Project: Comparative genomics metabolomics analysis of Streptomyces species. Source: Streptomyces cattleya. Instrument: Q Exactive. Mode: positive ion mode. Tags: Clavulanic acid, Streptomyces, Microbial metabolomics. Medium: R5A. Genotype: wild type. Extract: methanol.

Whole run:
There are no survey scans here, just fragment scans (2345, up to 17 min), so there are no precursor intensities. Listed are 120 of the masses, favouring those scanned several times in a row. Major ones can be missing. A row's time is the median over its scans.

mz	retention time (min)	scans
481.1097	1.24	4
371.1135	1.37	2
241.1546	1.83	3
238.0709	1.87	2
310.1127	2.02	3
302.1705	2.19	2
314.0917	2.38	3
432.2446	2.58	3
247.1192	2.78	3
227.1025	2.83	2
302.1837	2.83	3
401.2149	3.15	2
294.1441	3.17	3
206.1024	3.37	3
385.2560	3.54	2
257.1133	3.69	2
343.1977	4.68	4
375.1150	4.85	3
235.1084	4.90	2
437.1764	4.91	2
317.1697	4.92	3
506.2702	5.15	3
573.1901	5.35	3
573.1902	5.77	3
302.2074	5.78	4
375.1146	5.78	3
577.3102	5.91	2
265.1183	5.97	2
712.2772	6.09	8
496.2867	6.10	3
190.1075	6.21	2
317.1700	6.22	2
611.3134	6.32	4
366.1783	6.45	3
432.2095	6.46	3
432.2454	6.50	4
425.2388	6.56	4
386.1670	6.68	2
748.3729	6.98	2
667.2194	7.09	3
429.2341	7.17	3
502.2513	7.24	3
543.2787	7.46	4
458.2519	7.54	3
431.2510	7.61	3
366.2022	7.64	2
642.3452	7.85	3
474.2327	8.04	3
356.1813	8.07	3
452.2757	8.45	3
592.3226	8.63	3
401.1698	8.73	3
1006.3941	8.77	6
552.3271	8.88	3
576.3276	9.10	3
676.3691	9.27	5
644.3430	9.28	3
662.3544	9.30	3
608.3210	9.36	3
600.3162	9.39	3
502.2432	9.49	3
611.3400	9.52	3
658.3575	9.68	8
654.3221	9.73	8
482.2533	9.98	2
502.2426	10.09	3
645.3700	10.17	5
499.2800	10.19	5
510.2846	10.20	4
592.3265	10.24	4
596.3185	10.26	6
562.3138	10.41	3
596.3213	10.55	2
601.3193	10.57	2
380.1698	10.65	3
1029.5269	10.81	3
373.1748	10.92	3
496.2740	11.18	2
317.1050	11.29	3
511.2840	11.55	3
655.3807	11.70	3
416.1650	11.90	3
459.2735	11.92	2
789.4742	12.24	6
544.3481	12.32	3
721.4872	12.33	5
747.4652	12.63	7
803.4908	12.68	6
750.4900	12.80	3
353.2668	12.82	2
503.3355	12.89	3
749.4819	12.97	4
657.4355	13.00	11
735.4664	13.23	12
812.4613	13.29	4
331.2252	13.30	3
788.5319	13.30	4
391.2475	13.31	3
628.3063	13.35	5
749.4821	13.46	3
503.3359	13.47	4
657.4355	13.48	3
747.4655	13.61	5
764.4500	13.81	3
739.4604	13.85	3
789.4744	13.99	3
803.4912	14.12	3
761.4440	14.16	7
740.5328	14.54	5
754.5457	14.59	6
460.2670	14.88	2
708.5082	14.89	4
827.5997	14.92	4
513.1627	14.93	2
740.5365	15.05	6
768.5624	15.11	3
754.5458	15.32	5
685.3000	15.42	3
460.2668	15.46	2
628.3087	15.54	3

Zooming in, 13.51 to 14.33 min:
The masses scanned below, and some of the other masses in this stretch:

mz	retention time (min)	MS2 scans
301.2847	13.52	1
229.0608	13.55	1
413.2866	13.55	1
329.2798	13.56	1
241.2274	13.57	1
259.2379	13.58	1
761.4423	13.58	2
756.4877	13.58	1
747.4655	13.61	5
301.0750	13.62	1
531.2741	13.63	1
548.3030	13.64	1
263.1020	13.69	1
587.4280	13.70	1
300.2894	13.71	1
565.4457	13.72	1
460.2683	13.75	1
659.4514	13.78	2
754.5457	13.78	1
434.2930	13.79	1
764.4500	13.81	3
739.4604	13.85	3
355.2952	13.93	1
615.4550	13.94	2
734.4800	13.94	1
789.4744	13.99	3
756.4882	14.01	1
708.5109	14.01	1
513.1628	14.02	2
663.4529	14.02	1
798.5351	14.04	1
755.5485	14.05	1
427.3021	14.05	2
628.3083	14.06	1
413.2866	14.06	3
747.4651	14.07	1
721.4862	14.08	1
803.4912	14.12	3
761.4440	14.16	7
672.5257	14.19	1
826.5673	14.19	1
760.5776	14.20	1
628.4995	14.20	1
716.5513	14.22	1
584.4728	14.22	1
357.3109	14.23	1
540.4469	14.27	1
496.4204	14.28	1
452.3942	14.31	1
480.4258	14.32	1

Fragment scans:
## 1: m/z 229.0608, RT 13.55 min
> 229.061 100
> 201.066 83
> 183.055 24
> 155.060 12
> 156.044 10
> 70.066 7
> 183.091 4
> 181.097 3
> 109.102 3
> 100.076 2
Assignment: Likely formula C12H8N2O3 ([M+H]+, ion C12H9N2O3+).
Chance of each structure for C12H8N2O3 [M+H]+:
- 1-hydroxy-9H-pyrido[3,4-b]indole-3-carboxylic acid, O=C(O)c1cc2c([nH]c3ccccc32)c(O)n1, p=0.10
- 4-oxo-1,5-dihydropyrido[3,2-b]indole-2-carboxylic acid, O=C(O)c1cc(=O)c2[nH]c3ccccc3c2[nH]1, p=0.04
- 6-hydroxy-9H-pyrido[3,4-b]indole-3-carboxylic acid, O=C(O)c1cc2c(cn1)[nH]c1ccc(O)cc12, p=0.03
- 8-hydroxy-9H-pyrido[3,4-b]indole-3-carboxylic acid, O=C(O)c1cc2c(cn1)[nH]c1c(O)cccc12, p=0.03
- not listed, p=0.80
Fragment ions:
- 229.061: C12H9N2O3+ (precursor)
- 201.066: C11H9N2O2+ (CO lost)
- 183.055: C11H7N2O+ (CH2O2 lost)
- 156.044: C10H6NO+ (C2H3NO2 lost)
- 155.060: C10H7N2+ (C2H2O3 lost)

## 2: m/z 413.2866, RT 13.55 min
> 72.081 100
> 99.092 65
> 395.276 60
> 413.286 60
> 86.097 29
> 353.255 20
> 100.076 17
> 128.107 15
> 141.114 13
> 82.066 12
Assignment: Likely Leupeptin analogue LVR (or VLR), CC(=O)NC(CC(C)C)C(=O)NC(C(=O)NC(C=O)CCCN=C(N)N)C(C)C or a close isomer (C19H36N6O4, [M+H]+). Class: Carboxylic acids and derivatives.
Fragment ions:
- 413.286: C19H37N6O4+ (precursor)
- 395.276: C19H35N6O3+ (H2O lost)
- 353.255: C18H33N4O3+ (CH4N2O lost)
- 141.114: C6H13N4+
- 128.107: C7H14NO+
- 100.076: C5H10NO+
- 99.092: C5H11N2+
- 86.097: C5H12N+
- 82.066: C5H8N+
- 72.081: C4H10N+

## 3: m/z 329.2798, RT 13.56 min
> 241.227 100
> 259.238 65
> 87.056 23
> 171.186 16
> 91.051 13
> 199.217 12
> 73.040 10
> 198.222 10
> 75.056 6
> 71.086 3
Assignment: Likely formula C18H36N2O3 ([M+H]+, ion C18H37N2O3+).
Fragment ions:
- 259.238: C14H31N2O2+ (C4H6O lost)
- 241.227: C14H29N2O+ (C4H8O2 lost)
- 199.217: C12H27N2+
- 198.222: C13H28N+
- 171.186: C10H23N2+
- 91.051: C2H7N2O2+
- 87.056: C3H7N2O+
- 75.056: C2H7N2O+
- 73.040: C2H5N2O+

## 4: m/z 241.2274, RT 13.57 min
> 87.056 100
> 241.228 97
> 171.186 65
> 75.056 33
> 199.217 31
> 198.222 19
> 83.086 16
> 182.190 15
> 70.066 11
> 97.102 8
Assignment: Ion formula C14H29N2O+; adduct and structure open.
Fragment ions:
- 241.228: C14H29N2O+ (precursor)
- 199.217: C12H27N2+ (C2H2O lost)
- 198.222: C13H28N+ (HNCO lost)
- 182.190: C12H24N+ (C2H5NO lost)
- 171.186: C10H23N2+ (C4H6O lost)
- 97.102: C7H13+
- 87.056: C3H7N2O+
- 83.086: C6H11+
- 75.056: C2H7N2O+
- 70.066: C4H8N+

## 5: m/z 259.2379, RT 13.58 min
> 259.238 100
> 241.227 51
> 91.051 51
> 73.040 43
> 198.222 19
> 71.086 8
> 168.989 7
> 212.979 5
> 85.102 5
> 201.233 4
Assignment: Ion formula C14H31N2O2+; adduct and structure open.
Fragment ions:
- 259.238: C14H31N2O2+ (precursor)
- 241.227: C14H29N2O+ (H2O lost)
- 201.233: C12H29N2+ (C2H2O2 lost)
- 198.222: C13H28N+ (CH3NO2 lost)
- 91.051: C2H7N2O2+
- 85.102: C6H13+
- 73.040: C2H5N2O+
- 71.086: C5H11+

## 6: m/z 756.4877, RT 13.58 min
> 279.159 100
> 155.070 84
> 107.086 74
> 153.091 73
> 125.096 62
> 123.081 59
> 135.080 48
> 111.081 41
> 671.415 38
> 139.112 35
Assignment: Likely formula C40H66O12 ([M+NH4]+, ion C40H70NO12+).
Fragment ions:
- 671.415: C39H59O9+
- 279.159: C16H23O4+
- 155.070: C8H11O3+
- 153.091: C9H13O2+
- 139.112: C9H15O+
- 135.080: C9H11O+
- 125.096: C8H13O+
- 123.081: C8H11O+
- 111.081: C7H11O+
- 107.086: C8H11+

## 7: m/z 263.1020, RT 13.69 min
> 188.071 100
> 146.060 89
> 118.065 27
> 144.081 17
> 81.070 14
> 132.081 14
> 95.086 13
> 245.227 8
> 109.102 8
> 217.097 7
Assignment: Likely formula C13H14N2O4 ([M+H]+, ion C13H15N2O4+).
Fragment ions:
- 217.097: C12H13N2O2+ (CH2O2 lost)
- 188.071: C11H10NO2+ (C2H5NO2 lost)
- 146.060: C9H8NO+
- 144.081: C10H10N+
- 132.081: C9H10N+
- 118.065: C8H8N+
- 95.086: C7H11+
- 81.070: C6H9+

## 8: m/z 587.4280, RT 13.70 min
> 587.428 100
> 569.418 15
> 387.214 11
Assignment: Tentative composition C34H60NaO6+.
Fragment ions:
- 587.428: C34H60NaO6+ (precursor)
- 569.418: C34H58NaO5+ (H2O lost)
- 387.214: C21H32NaO5+

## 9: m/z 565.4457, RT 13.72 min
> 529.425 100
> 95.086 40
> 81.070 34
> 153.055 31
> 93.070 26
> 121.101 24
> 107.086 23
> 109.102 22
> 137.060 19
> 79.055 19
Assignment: Likely formula C34H60O6 ([M+H]+, ion C34H61O6+).
Fragment ions:
- 529.425: C34H57O4+ (2 H2O lost)
- 153.055: C8H9O3+
- 137.060: C8H9O2+
- 121.101: C9H13+
- 109.102: C8H13+
- 107.086: C8H11+
- 95.086: C7H11+
- 93.070: C7H9+
- 81.070: C6H9+
- 79.055: C6H7+

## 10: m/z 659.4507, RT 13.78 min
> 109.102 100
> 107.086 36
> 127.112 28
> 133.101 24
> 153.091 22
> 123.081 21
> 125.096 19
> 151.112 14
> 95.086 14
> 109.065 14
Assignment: Likely formula C39H62O8 ([M+H]+, ion C39H63O8+).
Chance of each structure for C39H62O8 [M+H]+:
- C=CC=CCCC1OC2CCC3(C)OC4C(O)CC5(C)OC(CCC=C(C)C(C)=CCO)C(C)CC5OC4CC3OC2CCC1(C)O, p=0.35
- not listed, p=0.65
Fragment ions:
- 153.091: C9H13O2+
- 151.112: C10H15O+
- 133.101: C10H13+
- 127.112: C8H15O+
- 125.096: C8H13O+
- 123.081: C8H11O+
- 109.102: C8H13+
- 109.065: C7H9O+
- 107.086: C8H11+
- 95.086: C7H11+

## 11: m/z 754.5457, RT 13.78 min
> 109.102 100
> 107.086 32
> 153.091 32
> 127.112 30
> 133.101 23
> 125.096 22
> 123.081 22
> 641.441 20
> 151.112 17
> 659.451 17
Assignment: Tentative composition C42H76NO10+.
Fragment ions:
- 659.451: C39H63O8+
- 641.441: C39H61O7+
- 153.091: C9H13O2+
- 151.112: C10H15O+
- 133.101: C10H13+
- 127.112: C8H15O+
- 125.096: C8H13O+
- 123.081: C8H11O+
- 109.102: C8H13+
- 107.086: C8H11+

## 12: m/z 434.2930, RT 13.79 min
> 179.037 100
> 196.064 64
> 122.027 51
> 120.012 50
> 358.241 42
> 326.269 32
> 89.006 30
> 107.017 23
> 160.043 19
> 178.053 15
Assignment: Tentatively CCCCCCCCCCCCCCCC(=O)NC(CSCC(O)CO)C(=O)O or a related isomer (C22H43NO5S, [M+H]+).
Fragment ions:
- 358.241: C19H36NO3S+ (C3H8O2 lost)
- 326.269: C19H36NO3+
- 196.064: C6H14NO4S+
- 179.037: C6H11O4S+
- 178.053: C6H12NO3S+
- 160.043: C6H10NO2S+
- 122.027: C3H8NO2S+
- 120.012: C3H6NO2S+
- 107.017: C3H7O2S+
- 89.006: C3H5OS+

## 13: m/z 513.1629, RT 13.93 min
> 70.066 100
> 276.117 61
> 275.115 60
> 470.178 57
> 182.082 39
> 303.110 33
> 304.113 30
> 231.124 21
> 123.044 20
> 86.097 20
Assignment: Tentative composition C27H26N2NaO7+. This ion alone may not settle the call.
Fragment ions:
- 304.113: C23H14N+
- 303.110: C16H17NO5+•
- 231.124: C12H18NNaO2+•
- 182.082: C9H12NO3+
- 123.044: C7H7O2+
- 86.097: C5H12N+
- 70.066: C4H8N+

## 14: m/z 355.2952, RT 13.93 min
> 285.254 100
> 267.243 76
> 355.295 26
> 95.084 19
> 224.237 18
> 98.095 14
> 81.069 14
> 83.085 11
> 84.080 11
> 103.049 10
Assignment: Tentative composition C20H39N2O3+.
Fragment ions:
- 355.295: C20H39N2O3+ (precursor)
- 285.254: C16H33N2O2+ (C4H6O lost)
- 267.243: C16H31N2O+ (C4H8O2 lost)
- 224.237: C15H30N+
- 83.085: C6H11+
- 81.069: C6H9+

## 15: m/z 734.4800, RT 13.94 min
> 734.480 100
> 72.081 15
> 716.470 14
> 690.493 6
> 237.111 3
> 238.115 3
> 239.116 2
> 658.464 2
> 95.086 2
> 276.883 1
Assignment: Tentative composition C39H69NNaO10+. This ion alone may not settle the call.
Fragment ions:
- 734.480: C39H69NNaO10+ (precursor)
- 716.470: C39H67NNaO9+ (H2O lost)
- 690.493: C38H69NNaO8+ (CO2 lost)
- 239.116: C12H17NO4+•
- 237.111: C11H18NaO4+
- 95.086: C7H11+
- 72.081: C4H10N+

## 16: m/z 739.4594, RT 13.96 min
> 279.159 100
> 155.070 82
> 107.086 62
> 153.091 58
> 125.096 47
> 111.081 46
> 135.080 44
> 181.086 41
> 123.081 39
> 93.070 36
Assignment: Likely formula C40H66O12 ([M+H]+, ion C40H67O12+).
Fragment ions:
- 279.159: C16H23O4+
- 181.086: C10H13O3+
- 155.070: C8H11O3+
- 153.091: C9H13O2+
- 135.080: C9H11O+
- 125.096: C8H13O+
- 123.081: C8H11O+
- 111.081: C7H11O+
- 107.086: C8H11+
- 93.070: C7H9+

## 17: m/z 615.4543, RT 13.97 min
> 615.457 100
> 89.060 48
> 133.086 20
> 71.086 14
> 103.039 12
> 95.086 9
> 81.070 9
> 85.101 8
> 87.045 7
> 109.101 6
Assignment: Small ions: 133.086 C6H13O3+, 109.101 C8H13+, 103.039 C4H7O3+, 95.086 C7H11+, 89.060 C4H9O2+, 87.045 C4H7O2+, 85.101 C6H13+, 81.070 C6H9+. Commonly read as 133.086 (polyethylene glycol unit), 89.060 (polyethylene glycol unit), though other structures fit.

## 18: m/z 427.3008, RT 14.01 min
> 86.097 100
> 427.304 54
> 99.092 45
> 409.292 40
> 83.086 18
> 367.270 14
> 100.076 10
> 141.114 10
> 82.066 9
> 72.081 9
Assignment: Likely leupeptin, CC(=O)NC(CC(C)C)C(=O)NC(CC(C)C)C(=O)NC(C=O)CCCNC(=N)N or a close isomer (C20H38N6O4, [M+H]+).
Chance of each structure for C20H38N6O4 [M+H]+:
- leupeptin, CC(=O)NC(CC(C)C)C(=O)NC(CC(C)C)C(=O)NC(C=O)CCCNC(=N)N, p=0.34
- not listed, p=0.66
Fragment ions:
- 427.304: C20H39N6O4+ (precursor)
- 409.292: C20H37N6O3+ (H2O lost)
- 367.270: C19H35N4O3+ (CH4N2O lost)
- 141.114: C6H13N4+
- 100.076: C5H10NO+
- 99.092: C5H11N2+
- 86.097: C5H12N+
- 83.086: C6H11+
- 82.066: C5H8N+
- 72.081: C4H10N+

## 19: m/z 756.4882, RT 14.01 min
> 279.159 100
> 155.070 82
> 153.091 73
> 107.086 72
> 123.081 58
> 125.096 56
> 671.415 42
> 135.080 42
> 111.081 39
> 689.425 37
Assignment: Likely formula C40H66O12 ([M+NH4]+, ion C40H70NO12+).
Fragment ions:
- 689.425: C39H61O10+
- 671.415: C39H59O9+
- 279.159: C16H23O4+
- 155.070: C8H11O3+
- 153.091: C9H13O2+
- 135.080: C9H11O+
- 125.096: C8H13O+
- 123.081: C8H11O+
- 111.081: C7H11O+
- 107.086: C8H11+

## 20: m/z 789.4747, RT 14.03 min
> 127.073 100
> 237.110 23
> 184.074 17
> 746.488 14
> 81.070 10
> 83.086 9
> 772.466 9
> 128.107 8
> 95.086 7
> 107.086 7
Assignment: Tentative composition C42H70NaO12+. This ion alone may not settle the call.
Fragment ions:
- 237.110: C11H18NaO4+
- 127.073: C5H12NaO2+
- 107.086: C8H11+
- 95.086: C7H11+
- 83.086: C6H11+
- 81.070: C6H9+

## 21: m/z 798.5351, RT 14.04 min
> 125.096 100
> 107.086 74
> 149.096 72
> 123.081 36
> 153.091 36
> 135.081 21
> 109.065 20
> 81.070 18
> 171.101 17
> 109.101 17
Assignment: Tentatively COC(=O)C(C)C1OC(CC2CC(OC)C(C)C3(O2)OC(C)(C2CCC(C)(C4OC(C5OC(O)(COC(C)=O)C(C)CC5C)CC4C)O2)CC3C)CCC1C or a related isomer (C43H72O12, [M+NH4]+).
Chance of each structure for C43H72O12 [M+NH4]+:
- COC(=O)C(C)C1OC(CC2CC(OC)C(C)C3(O2)OC(C)(C2CCC(C)(C4OC(C5OC(O)(COC(C)=O)C(C)CC5C)CC4C)O2)CC3C)CCC1C, p=0.26
- COC1CC(CC2CCC(C)C(C(C)C(=O)O)O2)OC2(OC(C)(C3CCC(C)(C4OC(C5OC(COC(C)=O)(OC)C(C)CC5C)CC4C)O3)CC2C)C1C (in silico), p=0.03
- not listed, p=0.71
Fragment ions:
- 171.101: C9H15O3+
- 153.091: C9H13O2+
- 149.096: C10H13O+
- 135.081: C9H11O+
- 125.096: C8H13O+
- 123.081: C8H11O+
- 109.101: C8H13+
- 109.065: C7H9O+
- 107.086: C8H11+
- 81.070: C6H9+

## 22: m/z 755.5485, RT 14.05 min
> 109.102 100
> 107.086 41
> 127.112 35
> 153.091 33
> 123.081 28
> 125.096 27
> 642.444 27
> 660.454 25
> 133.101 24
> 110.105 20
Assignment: Tentative composition C42H76NO10+. What was isolated is the M+1 isotope of that ion.

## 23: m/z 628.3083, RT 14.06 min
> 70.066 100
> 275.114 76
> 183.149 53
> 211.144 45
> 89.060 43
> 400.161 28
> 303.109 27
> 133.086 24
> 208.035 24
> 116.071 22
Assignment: Likely formula C30H41N7O8 ([M+H]+, ion C30H42N7O8+).
Fragment ions:
- 400.161: C19H22N5O5+
- 211.144: C11H19N2O2+
- 208.035: C8H6N3O4+
- 183.149: C10H19N2O+
- 116.071: C5H10NO2+
- 70.066: C4H8N+

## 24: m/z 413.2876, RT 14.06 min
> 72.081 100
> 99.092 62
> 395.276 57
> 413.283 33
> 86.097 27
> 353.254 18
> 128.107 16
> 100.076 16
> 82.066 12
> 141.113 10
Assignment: Likely Leupeptin analogue LVR (or VLR), CC(=O)NC(CC(C)C)C(=O)NC(C(=O)NC(C=O)CCCN=C(N)N)C(C)C or a close isomer (C19H36N6O4, [M+H]+). Class: Carboxylic acids and derivatives.
Fragment ions:
- 395.276: C19H35N6O3+ (H2O lost)
- 353.254: C18H33N4O3+ (CH4N2O lost)
- 141.113: C6H13N4+
- 128.107: C7H14NO+
- 100.076: C5H10NO+
- 99.092: C5H11N2+
- 86.097: C5H12N+
- 82.066: C5H8N+
- 72.081: C4H10N+

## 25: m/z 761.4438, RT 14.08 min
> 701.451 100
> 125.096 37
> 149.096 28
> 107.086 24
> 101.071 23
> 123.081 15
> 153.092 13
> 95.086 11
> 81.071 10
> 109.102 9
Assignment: Likely formula C40H66O12 ([M+Na]+, ion C40H66NaO12+). This ion alone may not settle the call.
Fragment ions:
- 153.092: C9H13O2+
- 149.096: C10H13O+
- 125.096: C8H13O+
- 123.081: C8H11O+
- 109.102: C8H13+
- 107.086: C8H11+
- 95.086: C7H11+
- 81.071: C6H9+

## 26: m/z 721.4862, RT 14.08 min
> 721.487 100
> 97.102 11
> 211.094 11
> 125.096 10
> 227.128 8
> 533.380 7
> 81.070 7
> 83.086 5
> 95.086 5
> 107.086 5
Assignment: Small ions: 125.096 C8H13O+, 107.086 C8H11+, 97.102 C7H13+, 83.086 C6H11+, 81.070 C6H9+.

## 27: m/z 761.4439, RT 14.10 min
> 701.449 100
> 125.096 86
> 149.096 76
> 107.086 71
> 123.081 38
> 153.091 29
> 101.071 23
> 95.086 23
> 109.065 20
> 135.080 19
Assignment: Tentative composition C40H66NaO12+. This ion alone may not settle the call.
Fragment ions:
- 701.449: C37H65O12+ (C3HNa lost)
- 153.091: C9H13O2+
- 149.096: C10H13O+
- 135.080: C9H11O+
- 125.096: C8H13O+
- 123.081: C8H11O+
- 109.065: C7H9O+
- 107.086: C8H11+
- 95.086: C7H11+

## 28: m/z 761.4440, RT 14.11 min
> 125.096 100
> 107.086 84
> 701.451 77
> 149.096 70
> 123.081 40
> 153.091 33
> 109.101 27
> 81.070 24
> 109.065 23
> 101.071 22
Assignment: Tentative composition C40H66NaO12+. This ion alone may not settle the call.
Fragment ions:
- 153.091: C9H13O2+
- 149.096: C10H13O+
- 125.096: C8H13O+
- 123.081: C8H11O+
- 109.101: C8H13+
- 109.065: C7H9O+
- 107.086: C8H11+
- 81.070: C6H9+

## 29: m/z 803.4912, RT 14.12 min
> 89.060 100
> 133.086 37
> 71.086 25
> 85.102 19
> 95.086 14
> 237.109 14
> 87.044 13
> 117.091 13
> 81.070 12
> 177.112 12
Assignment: Appears at about the same time as scan 21, and the two masses fit one molecule, C43H72O12, as [M+NH4]+ there and [M+Na]+ here. Tentatively COC(=O)C(C)C1OC(CC2CC(OC)C(C)C3(O2)OC(C)(C2CCC(C)(C4OC(C5OC(O)(COC(C)=O)C(C)CC5C)CC4C)O2)CC3C)CCC1C or a related isomer (C43H72O12, [M+Na]+). This ion alone may not settle the call.
Fragment ions:
- 237.109: C11H18NaO4+
- 117.091: C6H13O2+
- 95.086: C7H11+
- 87.044: C4H7O2+
- 85.102: C6H13+
- 81.070: C6H9+
- 71.086: C5H11+

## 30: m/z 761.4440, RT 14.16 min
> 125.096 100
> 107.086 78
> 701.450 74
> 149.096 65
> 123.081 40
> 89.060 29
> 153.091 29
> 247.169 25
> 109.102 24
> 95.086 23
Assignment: Likely formula C40H66O12 ([M+Na]+, ion C40H66NaO12+). This ion alone may not settle the call.
Fragment ions:
- 701.450: C37H65O12+ (C3HNa lost)
- 247.169: C16H23O2+
- 153.091: C9H13O2+
- 149.096: C10H13O+
- 125.096: C8H13O+
- 123.081: C8H11O+
- 109.102: C8H13+
- 107.086: C8H11+
- 95.086: C7H11+
- 89.060: C4H9O2+

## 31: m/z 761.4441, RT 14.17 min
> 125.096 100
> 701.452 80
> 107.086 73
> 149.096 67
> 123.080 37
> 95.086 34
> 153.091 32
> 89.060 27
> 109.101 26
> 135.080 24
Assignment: Likely formula C40H66O12 ([M+Na]+, ion C40H66NaO12+). This ion alone may not settle the call.
Fragment ions:
- 153.091: C9H13O2+
- 149.096: C10H13O+
- 135.080: C9H11O+
- 125.096: C8H13O+
- 123.080: C8H11O+
- 109.101: C8H13+
- 107.086: C8H11+
- 95.086: C7H11+
- 89.060: C4H9O2+

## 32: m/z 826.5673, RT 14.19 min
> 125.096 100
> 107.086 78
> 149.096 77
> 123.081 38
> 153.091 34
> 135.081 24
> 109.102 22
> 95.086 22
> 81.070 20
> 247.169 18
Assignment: Likely formula C45H76O12 ([M+NH4]+, ion C45H80NO12+).
Chance of each structure for C45H76O12 [M+NH4]+:
- COC1CC(CC2CCC(C)C(C(C)C(=O)O)O2)OC2(OC(C)(C3CCC(C)(C4OC(C5OC(COC(=O)C(C)C)(OC)C(C)CC5C)CC4C)O3)CC2C)C1C, p=0.17
- COC(=O)C(C)C1OC(CC2CC(OC)C(C)C3(O2)OC(C)(C2CCC(C)(C4OC(C5OC(O)(COC(=O)C(C)C)C(C)CC5C)CC4C)O2)CC3C)CCC1C (in silico), p=0.03
- not listed, p=0.80
Fragment ions:
- 247.169: C16H23O2+
- 153.091: C9H13O2+
- 149.096: C10H13O+
- 135.081: C9H11O+
- 125.096: C8H13O+
- 123.081: C8H11O+
- 109.102: C8H13+
- 107.086: C8H11+
- 95.086: C7H11+
- 81.070: C6H9+

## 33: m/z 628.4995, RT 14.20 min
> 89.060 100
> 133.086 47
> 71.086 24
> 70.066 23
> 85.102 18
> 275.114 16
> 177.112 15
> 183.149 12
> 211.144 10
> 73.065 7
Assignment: Ion formula C32H70NO10+; adduct and structure open.
Fragment ions:
- 275.114: C12H19O7+
- 177.112: C8H17O4+
- 133.086: C6H13O3+
- 89.060: C4H9O2+
- 85.102: C6H13+
- 73.065: C4H9O+
- 71.086: C5H11+

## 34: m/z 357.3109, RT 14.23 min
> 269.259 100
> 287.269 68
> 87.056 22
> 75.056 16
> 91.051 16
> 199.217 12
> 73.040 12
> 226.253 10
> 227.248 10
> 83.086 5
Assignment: Likely formula C20H40N2O3 ([M+H]+, ion C20H41N2O3+).
Fragment ions:
- 287.269: C16H35N2O2+ (C4H6O lost)
- 269.259: C16H33N2O+ (C4H8O2 lost)
- 227.248: C14H31N2+
- 226.253: C15H32N+
- 199.217: C12H27N2+
- 91.051: C2H7N2O2+
- 87.056: C3H7N2O+
- 83.086: C6H11+
- 75.056: C2H7N2O+
- 73.040: C2H5N2O+

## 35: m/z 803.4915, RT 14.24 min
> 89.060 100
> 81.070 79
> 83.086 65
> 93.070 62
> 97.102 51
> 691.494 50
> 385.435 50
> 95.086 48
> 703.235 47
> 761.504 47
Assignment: This mass peaks at the same time as that of scan 21, and the two masses fit one molecule, C43H72O12, as [M+NH4]+ there and [M+Na]+ here. So this ion is probably C43H72NaO12+.
Fragment ions:
- 97.102: C7H13+
- 95.086: C7H11+
- 93.070: C7H9+
- 83.086: C6H11+
- 81.070: C6H9+

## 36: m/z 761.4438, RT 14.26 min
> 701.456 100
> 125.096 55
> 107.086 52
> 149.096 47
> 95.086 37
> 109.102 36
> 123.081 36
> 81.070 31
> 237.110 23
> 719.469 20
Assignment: Tentative composition C40H66NaO12+. This ion alone may not settle the call.
Fragment ions:
- 237.110: C11H18NaO4+
- 149.096: C10H13O+
- 125.096: C8H13O+
- 123.081: C8H11O+
- 109.102: C8H13+
- 107.086: C8H11+
- 95.086: C7H11+
- 81.070: C6H9+

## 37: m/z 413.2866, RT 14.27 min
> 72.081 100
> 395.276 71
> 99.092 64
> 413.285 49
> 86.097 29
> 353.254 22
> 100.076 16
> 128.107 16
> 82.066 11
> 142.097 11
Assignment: Likely Leupeptin analogue LVR (or VLR), CC(=O)NC(CC(C)C)C(=O)NC(C(=O)NC(C=O)CCCN=C(N)N)C(C)C or a close isomer (C19H36N6O4, [M+H]+).
Fragment ions:
- 413.285: C19H37N6O4+ (precursor)
- 395.276: C19H35N6O3+ (H2O lost)
- 353.254: C18H33N4O3+ (CH4N2O lost)
- 142.097: C6H12N3O+
- 128.107: C7H14NO+
- 100.076: C5H10NO+
- 99.092: C5H11N2+
- 86.097: C5H12N+
- 82.066: C5H8N+
- 72.081: C4H10N+

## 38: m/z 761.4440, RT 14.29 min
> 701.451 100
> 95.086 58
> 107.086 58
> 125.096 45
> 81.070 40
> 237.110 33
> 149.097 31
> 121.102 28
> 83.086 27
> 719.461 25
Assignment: Likely formula C40H66O12 ([M+Na]+, ion C40H66NaO12+). This ion alone may not settle the call.
Fragment ions:
- 237.110: C11H18NaO4+
- 149.097: C10H13O+
- 125.096: C8H13O+
- 121.102: C9H13+
- 107.086: C8H11+
- 95.086: C7H11+
- 83.086: C6H11+
- 81.070: C6H9+

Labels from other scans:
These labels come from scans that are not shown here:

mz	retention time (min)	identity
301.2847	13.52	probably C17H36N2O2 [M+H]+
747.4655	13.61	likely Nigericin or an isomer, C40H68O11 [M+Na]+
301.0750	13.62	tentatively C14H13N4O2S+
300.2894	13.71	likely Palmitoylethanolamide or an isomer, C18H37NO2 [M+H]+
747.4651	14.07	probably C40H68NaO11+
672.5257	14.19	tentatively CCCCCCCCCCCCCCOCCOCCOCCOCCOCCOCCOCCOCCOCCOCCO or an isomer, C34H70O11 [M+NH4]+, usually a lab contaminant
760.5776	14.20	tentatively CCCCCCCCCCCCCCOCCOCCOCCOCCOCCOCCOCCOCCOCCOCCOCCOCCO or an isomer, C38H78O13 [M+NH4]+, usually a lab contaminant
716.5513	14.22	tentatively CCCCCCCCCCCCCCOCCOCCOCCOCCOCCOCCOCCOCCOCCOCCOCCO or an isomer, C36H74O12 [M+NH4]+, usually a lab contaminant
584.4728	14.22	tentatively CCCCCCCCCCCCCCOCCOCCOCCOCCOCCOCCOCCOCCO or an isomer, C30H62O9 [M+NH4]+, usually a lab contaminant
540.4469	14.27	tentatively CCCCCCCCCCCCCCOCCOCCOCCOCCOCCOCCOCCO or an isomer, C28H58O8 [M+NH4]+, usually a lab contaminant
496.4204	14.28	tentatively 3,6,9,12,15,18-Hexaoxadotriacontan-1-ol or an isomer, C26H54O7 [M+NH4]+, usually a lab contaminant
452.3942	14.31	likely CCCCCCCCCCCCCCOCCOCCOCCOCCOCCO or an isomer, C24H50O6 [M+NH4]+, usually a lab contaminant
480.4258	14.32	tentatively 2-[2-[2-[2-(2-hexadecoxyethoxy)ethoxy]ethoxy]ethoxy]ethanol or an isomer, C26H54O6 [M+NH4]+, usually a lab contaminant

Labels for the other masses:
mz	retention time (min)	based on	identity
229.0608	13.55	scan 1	probably C12H8N2O3 [M+H]+
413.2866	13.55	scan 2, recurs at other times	likely Leupeptin analogue LVR (or VLR) or an isomer, C19H36N6O4 [M+H]+ (perhaps background, or a peak's tail)
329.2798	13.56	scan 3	probably C18H36N2O3 [M+H]+
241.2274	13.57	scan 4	C14H29N2O+
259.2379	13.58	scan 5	C14H31N2O2+
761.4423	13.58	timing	probably [M+Na]+ of the molecule that gives 756.4877 (C40H66O12)
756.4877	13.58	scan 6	probably C40H66O12 [M+NH4]+
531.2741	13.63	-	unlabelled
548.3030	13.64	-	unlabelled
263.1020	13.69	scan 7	probably C13H14N2O4 [M+H]+
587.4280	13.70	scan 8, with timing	probably [M+Na]+ of the molecule that gives 565.4457 (C34H60O6)
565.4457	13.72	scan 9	probably C34H60O6 [M+H]+
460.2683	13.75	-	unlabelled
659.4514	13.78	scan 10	probably C39H62O8 [M+H]+
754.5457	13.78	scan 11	tentatively C42H76NO10+
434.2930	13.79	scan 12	tentatively CCCCCCCCCCCCCCCC(=O)NC(CSCC(O)CO)C(=O)O or an isomer, C22H43NO5S [M+H]+
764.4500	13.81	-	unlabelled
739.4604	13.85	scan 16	probably C40H66O12 [M+H]+
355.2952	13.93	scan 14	tentatively C20H39N2O3+
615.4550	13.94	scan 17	unlabelled
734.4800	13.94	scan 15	tentatively C39H69NNaO10+
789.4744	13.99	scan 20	tentatively C42H70NaO12+
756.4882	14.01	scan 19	probably C40H66O12 [M+NH4]+
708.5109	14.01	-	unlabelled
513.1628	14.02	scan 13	tentatively C27H26N2NaO7+
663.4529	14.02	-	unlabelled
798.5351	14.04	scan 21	tentatively COC(=O)C(C)C1OC(CC2CC(OC)C(C)C3(O2)OC(C)(C2CCC(C)(C4OC(C5OC(O)(COC(C)=O)C(C)CC5C)CC4C)O2)CC3C)CCC1C or an isomer, C43H72O12 [M+NH4]+
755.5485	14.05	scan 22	perhaps an isotope peak of C42H76NO10+
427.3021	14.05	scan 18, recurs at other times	likely leupeptin or an isomer, C20H38N6O4 [M+H]+ (perhaps background, or a peak's tail)
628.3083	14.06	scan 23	probably C30H41N7O8 [M+H]+
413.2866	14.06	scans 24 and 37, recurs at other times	likely Leupeptin analogue LVR (or VLR) or an isomer, C19H36N6O4 [M+H]+ (perhaps background, or a peak's tail)
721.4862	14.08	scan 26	unlabelled
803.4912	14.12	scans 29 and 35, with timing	probably [M+Na]+ of the molecule that gives 798.5351 (C43H72O12)
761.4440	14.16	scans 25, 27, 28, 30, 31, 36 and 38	probably C40H66O12 [M+Na]+
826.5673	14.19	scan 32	probably C45H76O12 [M+NH4]+
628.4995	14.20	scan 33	C32H70NO10+, in a PEG-type series, so probably a contaminant
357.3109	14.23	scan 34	probably C20H40N2O3 [M+H]+

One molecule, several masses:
- At 13.58 min, 2 masses probably come from one molecule, C40H66O12: 756.4877 [M+NH4]+ and 761.4423 [M+Na]+.
- At 13.72 min, 2 masses probably come from one molecule, C34H60O6: 565.4457 [M+H]+ and 587.4280 [M+Na]+.
- At 14.04 min, 2 masses probably come from one molecule, tentatively COC(=O)C(C)C1OC(CC2CC(OC)C(C)C3(O2)OC(C)(C2CCC(C)(C4OC(C5OC(O)(COC(C)=O)C(C)CC5C)CC4C)O2)CC3C)CCC1C or an isomer (C43H72O12): 798.5351 [M+NH4]+ and 803.4912 [M+Na]+.